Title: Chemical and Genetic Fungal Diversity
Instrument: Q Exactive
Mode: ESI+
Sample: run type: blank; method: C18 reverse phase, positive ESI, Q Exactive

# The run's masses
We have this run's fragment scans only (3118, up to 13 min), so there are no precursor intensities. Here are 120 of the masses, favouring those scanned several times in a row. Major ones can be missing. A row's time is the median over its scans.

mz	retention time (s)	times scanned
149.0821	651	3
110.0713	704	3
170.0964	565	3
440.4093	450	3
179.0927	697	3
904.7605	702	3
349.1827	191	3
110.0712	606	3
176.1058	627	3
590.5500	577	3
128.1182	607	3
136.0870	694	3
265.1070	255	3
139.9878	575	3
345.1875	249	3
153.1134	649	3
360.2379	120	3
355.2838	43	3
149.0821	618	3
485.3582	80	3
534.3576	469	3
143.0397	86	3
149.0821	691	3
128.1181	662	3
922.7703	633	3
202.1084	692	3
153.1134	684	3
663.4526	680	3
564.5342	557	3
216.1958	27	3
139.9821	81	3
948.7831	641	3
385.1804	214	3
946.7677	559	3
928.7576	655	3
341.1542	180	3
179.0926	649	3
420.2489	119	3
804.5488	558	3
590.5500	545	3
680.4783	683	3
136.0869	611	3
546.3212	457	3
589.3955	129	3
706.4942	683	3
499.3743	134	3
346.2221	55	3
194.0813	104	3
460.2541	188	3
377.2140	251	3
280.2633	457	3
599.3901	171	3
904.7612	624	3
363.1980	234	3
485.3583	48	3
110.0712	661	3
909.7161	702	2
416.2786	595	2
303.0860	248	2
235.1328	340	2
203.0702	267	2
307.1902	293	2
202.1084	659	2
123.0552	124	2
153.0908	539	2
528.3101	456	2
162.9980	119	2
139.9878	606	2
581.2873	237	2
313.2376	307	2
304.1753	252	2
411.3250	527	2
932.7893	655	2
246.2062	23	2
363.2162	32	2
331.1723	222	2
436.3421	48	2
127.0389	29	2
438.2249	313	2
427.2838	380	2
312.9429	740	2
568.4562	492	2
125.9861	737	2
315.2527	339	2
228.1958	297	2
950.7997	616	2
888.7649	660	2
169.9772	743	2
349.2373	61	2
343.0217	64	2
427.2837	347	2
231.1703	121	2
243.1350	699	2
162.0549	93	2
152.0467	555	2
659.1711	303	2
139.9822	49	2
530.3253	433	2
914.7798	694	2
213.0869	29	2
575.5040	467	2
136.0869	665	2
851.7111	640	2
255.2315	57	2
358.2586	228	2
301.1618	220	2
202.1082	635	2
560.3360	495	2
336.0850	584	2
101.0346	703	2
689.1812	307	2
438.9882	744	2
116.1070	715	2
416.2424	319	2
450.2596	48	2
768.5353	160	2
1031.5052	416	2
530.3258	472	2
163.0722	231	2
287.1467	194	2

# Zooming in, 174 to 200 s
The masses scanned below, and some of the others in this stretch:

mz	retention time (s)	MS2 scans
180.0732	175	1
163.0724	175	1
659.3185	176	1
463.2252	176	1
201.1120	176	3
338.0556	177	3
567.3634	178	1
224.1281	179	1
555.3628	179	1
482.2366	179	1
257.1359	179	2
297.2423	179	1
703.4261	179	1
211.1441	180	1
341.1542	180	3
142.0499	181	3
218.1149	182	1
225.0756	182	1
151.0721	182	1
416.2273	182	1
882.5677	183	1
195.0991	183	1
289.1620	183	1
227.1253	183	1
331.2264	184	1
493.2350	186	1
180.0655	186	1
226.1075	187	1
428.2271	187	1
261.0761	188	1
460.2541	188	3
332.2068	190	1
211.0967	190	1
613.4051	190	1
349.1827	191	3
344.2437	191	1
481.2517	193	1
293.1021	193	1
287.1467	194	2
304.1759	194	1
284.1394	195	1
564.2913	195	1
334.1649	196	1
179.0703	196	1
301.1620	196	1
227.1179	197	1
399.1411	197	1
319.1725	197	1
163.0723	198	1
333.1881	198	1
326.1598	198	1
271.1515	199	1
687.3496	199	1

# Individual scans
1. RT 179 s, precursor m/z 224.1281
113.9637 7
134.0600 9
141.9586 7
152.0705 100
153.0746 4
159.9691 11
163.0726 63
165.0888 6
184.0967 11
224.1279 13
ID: Best ion formula, uncertain: C12H18NO3+. Confidence 0.74.
Annotated peaks:
- 134.0600 = C8H8NO+ loss of C4H10O2
- 152.0705 = C8H10NO2+ loss of C4H8O
- 184.0967 = C9H14NO3+ loss of C3H4
- 224.1279 = C12H18NO3+ (precursor)

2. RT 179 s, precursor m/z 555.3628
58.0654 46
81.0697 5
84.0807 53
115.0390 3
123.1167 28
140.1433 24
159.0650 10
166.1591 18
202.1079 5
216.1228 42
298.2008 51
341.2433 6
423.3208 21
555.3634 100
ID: Ion C29H51N2O8+, likely [M+H]+ of C29H50N2O8; structure open. Confidence 0.90.
Annotated peaks:
- 58.0654 = C3H8N+
- 81.0697 = C6H9+
- 84.0807 = C5H10N+
- 115.0390 = C5H7O3+
- 123.1167 = C9H15+
- 140.1433 = C9H18N+
- 159.0650 = C7H11O4+
- 166.1591 = C11H20N+
- 202.1079 = C9H16NO4+
- 216.1228 = C10H18NO4+
- 298.2008 = C16H28NO4+
- 341.2433 = C18H33N2O4+
- 423.3208 = C24H43N2O4+
- 555.3634 = C29H51N2O8+ (precursor)

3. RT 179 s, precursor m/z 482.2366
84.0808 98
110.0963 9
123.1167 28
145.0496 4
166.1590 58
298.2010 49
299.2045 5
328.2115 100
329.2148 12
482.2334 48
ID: Ion C22H37NNaO9+, likely [M+Na]+ of C22H37NO9; structure open. This ion alone may not settle the call. Confidence 0.78.
Annotated peaks:
- 84.0808 = C5H10N+
- 110.0963 = C7H12N+
- 123.1167 = C9H15+
- 145.0496 = C6H9O4+
- 166.1590 = C11H20N+
- 298.2010 = C16H28NO4+
- 328.2115 = C17H30NO5+
- 482.2334 = C22H37NNaO9+ (precursor)

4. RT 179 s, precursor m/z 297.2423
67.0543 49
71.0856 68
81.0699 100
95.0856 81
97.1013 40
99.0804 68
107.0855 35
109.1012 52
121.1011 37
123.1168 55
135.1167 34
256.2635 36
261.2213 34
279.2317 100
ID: Neutral losses: H2O to 279.2317, 2 H2O to 261.2213. By mass alone: 135.1167 C10H15+, 123.1168 C9H15+, 121.1011 C9H13+, 109.1012 C8H13+, 107.0855 C8H11+, 99.0804 C6H11O+, 97.1013 C7H13+, 95.0856 C7H11+, 81.0699 C6H9+, 71.0856 C5H11+, 67.0543 C5H7+.

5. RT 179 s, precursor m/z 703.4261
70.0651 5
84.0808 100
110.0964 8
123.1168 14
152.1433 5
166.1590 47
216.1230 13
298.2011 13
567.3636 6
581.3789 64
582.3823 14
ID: By mass alone: 166.1590 C11H20N+, 123.1168 C9H15+, 110.0964 C7H12N+, 84.0808 C5H10N+, 70.0651 C4H8N+.

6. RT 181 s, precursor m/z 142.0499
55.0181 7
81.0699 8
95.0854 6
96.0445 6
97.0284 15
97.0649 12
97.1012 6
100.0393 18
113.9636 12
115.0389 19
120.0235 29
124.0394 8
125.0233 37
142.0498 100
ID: Composition C6H8NO3+; not identified further. This scan alone may not settle the call. Confidence 0.97.
Annotated peaks:
- 55.0181 = C3H3O+ loss of C3H5NO2
- 96.0445 = C5H6NO+ loss of CH2O2
- 97.0284 = C5H5O2+ loss of CH3NO
- 100.0393 = C4H6NO2+ loss of C2H2O
- 115.0389 = C5H7O3+ loss of HCN
- 124.0394 = C6H6NO2+ loss of H2O
- 125.0233 = C6H5O3+ loss of NH3
- 142.0498 = C6H8NO3+ (precursor)

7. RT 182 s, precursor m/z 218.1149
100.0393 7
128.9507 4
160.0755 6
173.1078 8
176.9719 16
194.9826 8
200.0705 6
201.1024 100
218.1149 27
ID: Composition C11H17NNaO2+; not identified further. This ion alone may not settle the call. Much of the strong signal is not assigned to this ion.

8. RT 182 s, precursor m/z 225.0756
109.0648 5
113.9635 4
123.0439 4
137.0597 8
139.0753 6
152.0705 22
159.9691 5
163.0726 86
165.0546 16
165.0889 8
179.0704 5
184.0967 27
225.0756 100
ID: Composition C11H13O5+; not identified further. This scan alone may not settle the call. Much of the strong signal is not assigned to this ion.

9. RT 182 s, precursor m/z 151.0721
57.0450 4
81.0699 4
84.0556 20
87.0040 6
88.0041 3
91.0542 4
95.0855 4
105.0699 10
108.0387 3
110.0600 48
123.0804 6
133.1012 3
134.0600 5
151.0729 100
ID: By mass alone: 110.0600 C6H8NO+, 95.0855 C7H11+, 84.0556 C3H6N3+, 81.0699 C6H9+, 57.0450 C2H5N2+.

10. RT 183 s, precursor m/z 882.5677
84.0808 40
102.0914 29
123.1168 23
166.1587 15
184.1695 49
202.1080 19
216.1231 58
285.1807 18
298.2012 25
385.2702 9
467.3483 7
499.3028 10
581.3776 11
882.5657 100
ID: By mass alone: 166.1587 C11H20N+, 123.1168 C9H15+, 102.0914 C5H12NO+, 84.0808 C5H10N+.

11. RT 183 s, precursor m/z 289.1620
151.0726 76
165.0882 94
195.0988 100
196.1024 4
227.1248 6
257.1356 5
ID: Tentatively COCN(CO)c1nc(N)nc(N(COC)COC)n1 (C10H20N6O4, [M+H]+). Confidence 0.50.
Annotated peaks:
- 195.0988 = C7H11N6O+
- 227.1248 = C8H15N6O2+ loss of C2H6O2
- 257.1356 = C9H17N6O3+ loss of CH4O
Chance of each structure for C10H20N6O4 [M+H]+:
- COCN(CO)c1nc(N)nc(N(COC)COC)n1: 0.50
- COCNc1nc(NCOC)nc(N(CO)COC)n1: 0.13
- something else: 0.37

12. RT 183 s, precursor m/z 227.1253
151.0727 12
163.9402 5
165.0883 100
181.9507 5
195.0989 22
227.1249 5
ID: Best ion formula, uncertain: C10H20NaO4+. This ion alone may not settle the call. Confidence 0.86.
Annotated peaks:
- 151.0727 = C7H12NaO2+ loss of C3H8O2
- 165.0883 = C8H14NaO2+ loss of C2H6O2
- 195.0989 = C9H16NaO3+ loss of CH4O
- 227.1249 = C10H20NaO4+ (precursor)

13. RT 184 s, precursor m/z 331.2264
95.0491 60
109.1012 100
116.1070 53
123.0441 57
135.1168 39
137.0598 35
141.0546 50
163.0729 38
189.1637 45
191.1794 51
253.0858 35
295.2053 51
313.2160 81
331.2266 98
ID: Ion C21H31O3+, likely [M+H]+ of C21H30O3; structure open. Confidence 0.85. Class: Prenol lipids.
Annotated peaks:
- 95.0491 = C6H7O+
- 109.1012 = C8H13+
- 123.0441 = C7H7O2+
- 135.1168 = C10H15+
- 137.0598 = C8H9O2+
- 141.0546 = C7H9O3+
- 189.1637 = C14H21+
- 191.1794 = C14H23+
- 295.2053 = C21H27O+ loss of 2 H2O
- 313.2160 = C21H29O2+ loss of H2O
- 331.2266 = C21H31O3+ (precursor)

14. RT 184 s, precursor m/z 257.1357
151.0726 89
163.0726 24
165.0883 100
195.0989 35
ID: Best ion formula, uncertain: C9H17N6O3+. Confidence 0.64.
Annotated peaks:
- 163.0726 = C6H7N6+
- 165.0883 = C6H9N6+ loss of C3H8O3
- 195.0989 = C7H11N6O+ loss of C2H6O2
Chance of each structure for C9H16N6O3 [M+H]+:
- COCNc1nc(NCC=O)nc(NCOC)n1: 0.11
- N-[4,6-bis(methoxymethylamino)-1,3,5-triazin-2-yl]acetamide, COCNc1nc(NCOC)nc(NC(C)=O)n1: 0.05
- something else: 0.84

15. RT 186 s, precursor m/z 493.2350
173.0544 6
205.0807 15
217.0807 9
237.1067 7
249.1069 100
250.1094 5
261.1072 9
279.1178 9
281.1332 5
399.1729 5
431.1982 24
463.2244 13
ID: Neutral losses: CH2O to 463.2244.

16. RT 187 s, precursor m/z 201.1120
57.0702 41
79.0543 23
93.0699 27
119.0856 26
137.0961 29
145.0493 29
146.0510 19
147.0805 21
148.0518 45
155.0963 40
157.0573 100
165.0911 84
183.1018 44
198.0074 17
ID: Ion C10H17O4+, likely [M+H]+ of C10H16O4; structure open.

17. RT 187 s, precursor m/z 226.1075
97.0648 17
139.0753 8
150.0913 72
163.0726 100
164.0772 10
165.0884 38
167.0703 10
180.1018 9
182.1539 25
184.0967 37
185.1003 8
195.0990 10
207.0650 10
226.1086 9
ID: Ion C11H16NO4+, likely [M+H]+ of C11H15NO4; structure open. Much of the strong signal is not assigned to this ion.

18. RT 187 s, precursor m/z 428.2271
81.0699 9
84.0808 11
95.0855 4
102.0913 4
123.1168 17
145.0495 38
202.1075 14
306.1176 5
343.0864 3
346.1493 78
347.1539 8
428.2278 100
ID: Candidate ion formulas, none certain: C21H34NO8+ 0.60. Under C21H34NO8+: assigned ions: 346.1493 C15H24NO8+, 306.1176 C12H20NO8+, 202.1075 C9H16NO4+, 145.0495 C6H9O4+, 123.1168 C9H15+, 95.0855 C7H11+, 81.0699 C6H9+.

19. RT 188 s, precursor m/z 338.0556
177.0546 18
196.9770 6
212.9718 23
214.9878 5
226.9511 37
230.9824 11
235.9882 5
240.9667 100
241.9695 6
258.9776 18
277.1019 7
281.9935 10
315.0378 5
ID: Likely inorganic or metal-containing ion. Confidence 0.80.

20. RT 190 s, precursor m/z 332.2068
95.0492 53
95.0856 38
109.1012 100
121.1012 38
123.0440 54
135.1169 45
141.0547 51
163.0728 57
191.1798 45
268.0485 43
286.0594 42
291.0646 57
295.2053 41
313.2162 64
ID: Ion C16H30NO6+, likely [M+NH4]+ of C16H26O6; structure open. This scan alone may not settle the call. Confidence 0.78.
Annotated peaks:
- 95.0492 = C6H7O+
- 95.0856 = C7H11+
- 109.1012 = C8H13+
- 121.1012 = C9H13+
- 123.0440 = C7H7O2+
- 135.1169 = C10H15+
- 141.0547 = C7H9O3+
- 191.1798 = C14H23+

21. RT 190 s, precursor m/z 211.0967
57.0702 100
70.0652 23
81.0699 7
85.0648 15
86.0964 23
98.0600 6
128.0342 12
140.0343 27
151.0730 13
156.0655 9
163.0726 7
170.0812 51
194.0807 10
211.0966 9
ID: By mass alone: 170.0812 C8H12NO3+, 156.0655 C7H10NO3+, 140.0343 C6H6NO3+, 85.0648 C5H9O+, 81.0699 C6H9+, 70.0652 C4H8N+, 57.0702 C4H9+.

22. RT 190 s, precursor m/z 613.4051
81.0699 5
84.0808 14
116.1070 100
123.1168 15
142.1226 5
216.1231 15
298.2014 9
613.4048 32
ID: Ion C32H57N2O9+, likely [M+H]+ of C32H56N2O9; structure open. Confidence 0.78.
Annotated peaks:
- 81.0699 = C6H9+
- 84.0808 = C5H10N+
- 116.1070 = C6H14NO+
- 123.1168 = C9H15+
- 142.1226 = C8H16NO+
- 216.1231 = C10H18NO4+
- 298.2014 = C16H28NO4+
- 613.4048 = C32H57N2O9+ (precursor)

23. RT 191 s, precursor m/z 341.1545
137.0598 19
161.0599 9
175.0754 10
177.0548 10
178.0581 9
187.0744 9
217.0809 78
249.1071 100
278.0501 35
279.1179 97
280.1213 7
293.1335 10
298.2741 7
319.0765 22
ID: Ion C11H22N6NaO5+, likely [M+Na]+ of C11H22N6O5; structure open. Confidence 0.73.
Annotated peaks:
- 178.0581 = C6H9N3NaO2+
- 249.1071 = C8H14N6NaO2+ loss of C3H8O3
- 279.1179 = C9H16N6NaO3+ loss of C2H6O2
- 293.1335 = C10H18N6NaO3+ loss of CH4O2
Chance of each structure for C11H22N6O5 [M+Na]+:
- COCNc1nc(N(CO)COC)nc(N(CO)COC)n1: 0.20
- COCN(CO)c1nc(NCO)nc(N(COC)COC)n1: 0.17
- something else: 0.63

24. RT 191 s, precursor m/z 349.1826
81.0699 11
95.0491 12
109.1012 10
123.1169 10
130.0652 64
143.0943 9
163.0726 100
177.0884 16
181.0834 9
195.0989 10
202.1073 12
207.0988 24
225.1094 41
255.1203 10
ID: Best ion formula, uncertain: C12H25N6O6+. This scan alone may not settle the call. Confidence 0.71.
Annotated peaks:
- 81.0699 = C6H9+
- 95.0491 = C6H7O+
- 109.1012 = C8H13+
- 130.0652 = C9H8N+
- 163.0726 = C6H7N6+
- 177.0884 = C7H9N6+
- 181.0834 = C6H9N6O+
- 202.1073 = C9H16NO4+
- 255.1203 = C9H15N6O3+
Chance of each structure for C12H24N6O6 [M+H]+:
- COCN(CO)c1nc(N(CO)COC)nc(N(CO)COC)n1: 0.16
- COCN(CO)c1nc(N(CO)CO)nc(N(COC)COC)n1: 0.08
- something else: 0.76

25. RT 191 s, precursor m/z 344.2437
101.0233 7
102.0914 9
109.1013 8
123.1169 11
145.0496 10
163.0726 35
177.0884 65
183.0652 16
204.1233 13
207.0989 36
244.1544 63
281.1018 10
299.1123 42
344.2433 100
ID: Best ion formula, uncertain: C18H34NO5+. This scan alone may not settle the call.

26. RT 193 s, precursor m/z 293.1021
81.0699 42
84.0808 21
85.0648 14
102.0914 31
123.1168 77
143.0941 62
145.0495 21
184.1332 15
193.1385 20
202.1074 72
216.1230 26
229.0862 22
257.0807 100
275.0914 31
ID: Neutral losses: H2O to 275.0914, 2 H2O to 257.0807, CH2O2 + H2O to 229.0862. By mass alone: 145.0495 C6H9O4+, 123.1168 C9H15+, 102.0914 C5H12NO+, 85.0648 C5H9O+, 84.0808 C5H10N+, 81.0699 C6H9+.

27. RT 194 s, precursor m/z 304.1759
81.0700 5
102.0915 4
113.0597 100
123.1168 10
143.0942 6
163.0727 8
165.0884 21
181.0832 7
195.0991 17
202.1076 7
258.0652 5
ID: Tentatively C=C(C)C(=O)OCCOCCOCCOC(=O)C(=C)C (C14H22O6, [M+NH4]+). Confidence 0.57.
Annotated peaks:
- 81.0700 = C6H9+
- 113.0597 = C6H9O2+
- 123.1168 = C9H15+
- 202.1076 = C9H16NO4+
Chance of each structure for C14H22O6 [M+NH4]+:
- C=C(C)C(=O)OCCOCCOCCOC(=O)C(=C)C: 0.57
- C=C(C)C(=O)OCCOC(C)OCCOC(=O)C(=C)C: 0.03
- something else: 0.40

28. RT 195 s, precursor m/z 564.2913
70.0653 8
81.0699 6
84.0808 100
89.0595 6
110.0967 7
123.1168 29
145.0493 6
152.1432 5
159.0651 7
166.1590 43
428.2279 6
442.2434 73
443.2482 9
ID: Best ion formula, uncertain: C28H42N3O9+. Confidence 0.51.
Annotated peaks:
- 70.0653 = C4H8N+
- 81.0699 = C6H9+
- 84.0808 = C5H10N+
- 89.0595 = C4H9O2+
- 110.0967 = C7H12N+
- 123.1168 = C9H15+
- 145.0493 = C6H9O4+
- 152.1432 = C10H18N+
- 159.0651 = C7H11O4+
- 166.1590 = C11H20N+
- 428.2279 = C21H34NO8+
- 442.2434 = C22H36NO8+

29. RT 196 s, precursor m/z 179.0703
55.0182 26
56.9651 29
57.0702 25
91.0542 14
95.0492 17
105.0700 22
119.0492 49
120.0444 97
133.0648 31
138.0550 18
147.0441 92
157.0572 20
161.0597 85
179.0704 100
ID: Composition C10H11O3+; not identified further. Confidence 1.00.
Annotated peaks:
- 55.0182 = C3H3O+
- 91.0542 = C7H7+ loss of C3H4O3
- 95.0492 = C6H7O+ loss of C4H4O2
- 105.0700 = C8H9+ loss of C2H2O3
- 119.0492 = C8H7O+ loss of C2H4O2
- 133.0648 = C9H9O+ loss of CH2O2
- 147.0441 = C9H7O2+ loss of CH4O
- 161.0597 = C10H9O2+ loss of H2O
- 179.0704 = C10H11O3+ (precursor)

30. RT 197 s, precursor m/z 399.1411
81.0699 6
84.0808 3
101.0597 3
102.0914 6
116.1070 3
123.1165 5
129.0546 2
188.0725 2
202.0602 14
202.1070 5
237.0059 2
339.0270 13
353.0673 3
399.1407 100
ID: By mass alone: 129.0546 C6H9O3+, 123.1165 C9H15+, 116.1070 C6H14NO+, 102.0914 C5H12NO+, 101.0597 C5H9O2+, 84.0808 C5H10N+, 81.0699 C6H9+.

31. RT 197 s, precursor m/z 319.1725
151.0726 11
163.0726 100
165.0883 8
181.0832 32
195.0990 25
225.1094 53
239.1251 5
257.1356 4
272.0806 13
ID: [M+H]+ of C11H22N6O5; a weak lead is COCN(CO)c1nc(NCO)nc(N(COC)COC)n1 or something close to it. Confidence 0.52.
Annotated peaks:
- 163.0726 = C6H7N6+
- 165.0883 = C6H9N6+
- 225.1094 = C8H13N6O2+
- 239.1251 = C9H15N6O2+
- 257.1356 = C9H17N6O3+ loss of C2H6O2
Chance of each structure for C11H22N6O5 [M+H]+:
- COCN(CO)c1nc(NCO)nc(N(COC)COC)n1: 0.30
- COCNc1nc(N(CO)COC)nc(N(CO)COC)n1: 0.24
- something else: 0.46

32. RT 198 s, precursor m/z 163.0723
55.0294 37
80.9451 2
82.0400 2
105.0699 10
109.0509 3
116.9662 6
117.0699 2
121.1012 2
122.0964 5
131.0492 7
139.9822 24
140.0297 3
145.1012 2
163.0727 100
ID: By mass alone: 109.0509 C4H5N4+, 82.0400 C3H4N3+, 55.0294 C2H3N2+.

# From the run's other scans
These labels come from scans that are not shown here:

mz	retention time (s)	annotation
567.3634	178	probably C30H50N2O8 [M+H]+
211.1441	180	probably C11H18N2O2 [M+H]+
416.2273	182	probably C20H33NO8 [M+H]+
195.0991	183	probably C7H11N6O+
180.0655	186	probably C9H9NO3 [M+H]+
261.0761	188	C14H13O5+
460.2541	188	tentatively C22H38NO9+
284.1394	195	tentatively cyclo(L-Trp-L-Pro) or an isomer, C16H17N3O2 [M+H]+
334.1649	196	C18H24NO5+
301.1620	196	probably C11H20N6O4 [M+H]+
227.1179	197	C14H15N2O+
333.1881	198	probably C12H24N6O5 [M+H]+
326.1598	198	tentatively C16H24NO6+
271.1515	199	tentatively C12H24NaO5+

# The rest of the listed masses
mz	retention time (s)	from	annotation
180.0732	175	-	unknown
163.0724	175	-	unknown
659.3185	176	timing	probably [2M+Na]+ of the molecule that gives 341.1542 (C11H22N6O5)
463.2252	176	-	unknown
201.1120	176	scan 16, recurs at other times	probably C10H16O4 [M+H]+ (perhaps background, or a peak's tail)
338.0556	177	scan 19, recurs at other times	probably an inorganic or metal-containing ion (perhaps background, or a peak's tail)
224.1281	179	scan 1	tentatively C12H18NO3+
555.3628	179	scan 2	probably C29H50N2O8 [M+H]+
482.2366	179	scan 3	probably C22H37NO9 [M+Na]+
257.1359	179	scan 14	tentatively C9H17N6O3+
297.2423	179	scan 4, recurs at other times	unknown (perhaps background, or a peak's tail)
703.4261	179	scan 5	unknown
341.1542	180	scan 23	probably C11H22N6O5 [M+Na]+
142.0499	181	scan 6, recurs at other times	probably C6H8NO3+ (perhaps background, or a peak's tail)
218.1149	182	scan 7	probably C11H17NNaO2+ (the spectrum may be mixed)
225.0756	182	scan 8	probably C11H13O5+ (the spectrum may be mixed)
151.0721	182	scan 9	unknown
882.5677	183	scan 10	unknown
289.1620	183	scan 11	tentatively COCN(CO)c1nc(N)nc(N(COC)COC)n1, C10H20N6O4 [M+H]+, usually a lab contaminant
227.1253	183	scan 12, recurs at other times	tentatively C10H20NaO4+ (perhaps background, or a peak's tail)
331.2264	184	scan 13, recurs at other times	probably C21H30O3 [M+H]+ (perhaps background, or a peak's tail)
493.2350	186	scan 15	unknown
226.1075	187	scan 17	probably C11H15NO4 [M+H]+ (the spectrum may be mixed)
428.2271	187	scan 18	unknown
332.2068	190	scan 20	probably C16H26O6 [M+NH4]+
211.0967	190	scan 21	unknown
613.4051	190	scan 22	probably C32H56N2O9 [M+H]+
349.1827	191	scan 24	tentatively C12H25N6O6+
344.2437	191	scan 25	tentatively C18H34NO5+
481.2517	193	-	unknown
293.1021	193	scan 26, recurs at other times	unknown (perhaps background, or a peak's tail)
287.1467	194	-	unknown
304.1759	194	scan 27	tentatively C=C(C)C(=O)OCCOCCOCCOC(=O)C(=C)C, C14H22O6 [M+NH4]+, usually a lab contaminant
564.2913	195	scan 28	tentatively C28H42N3O9+
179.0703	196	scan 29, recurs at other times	C10H11O3+ (perhaps background, or a peak's tail)
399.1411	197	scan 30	unknown
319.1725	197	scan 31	tentatively COCN(CO)c1nc(NCO)nc(N(COC)COC)n1 or an isomer, C11H22N6O5 [M+H]+, usually a lab contaminant
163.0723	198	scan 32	unknown
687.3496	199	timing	probably [2M+Na]+ of the molecule that gives 333.1881 (C12H24N6O5)

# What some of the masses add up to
- At 180 s, 2 masses probably come from one molecule, C11H22N6O5: 341.1542 [M+Na]+ and 659.3185 [2M+Na]+.
- At 198 s, 2 masses probably come from one molecule, C12H24N6O5: 333.1881 [M+H]+ and 687.3496 [2M+Na]+.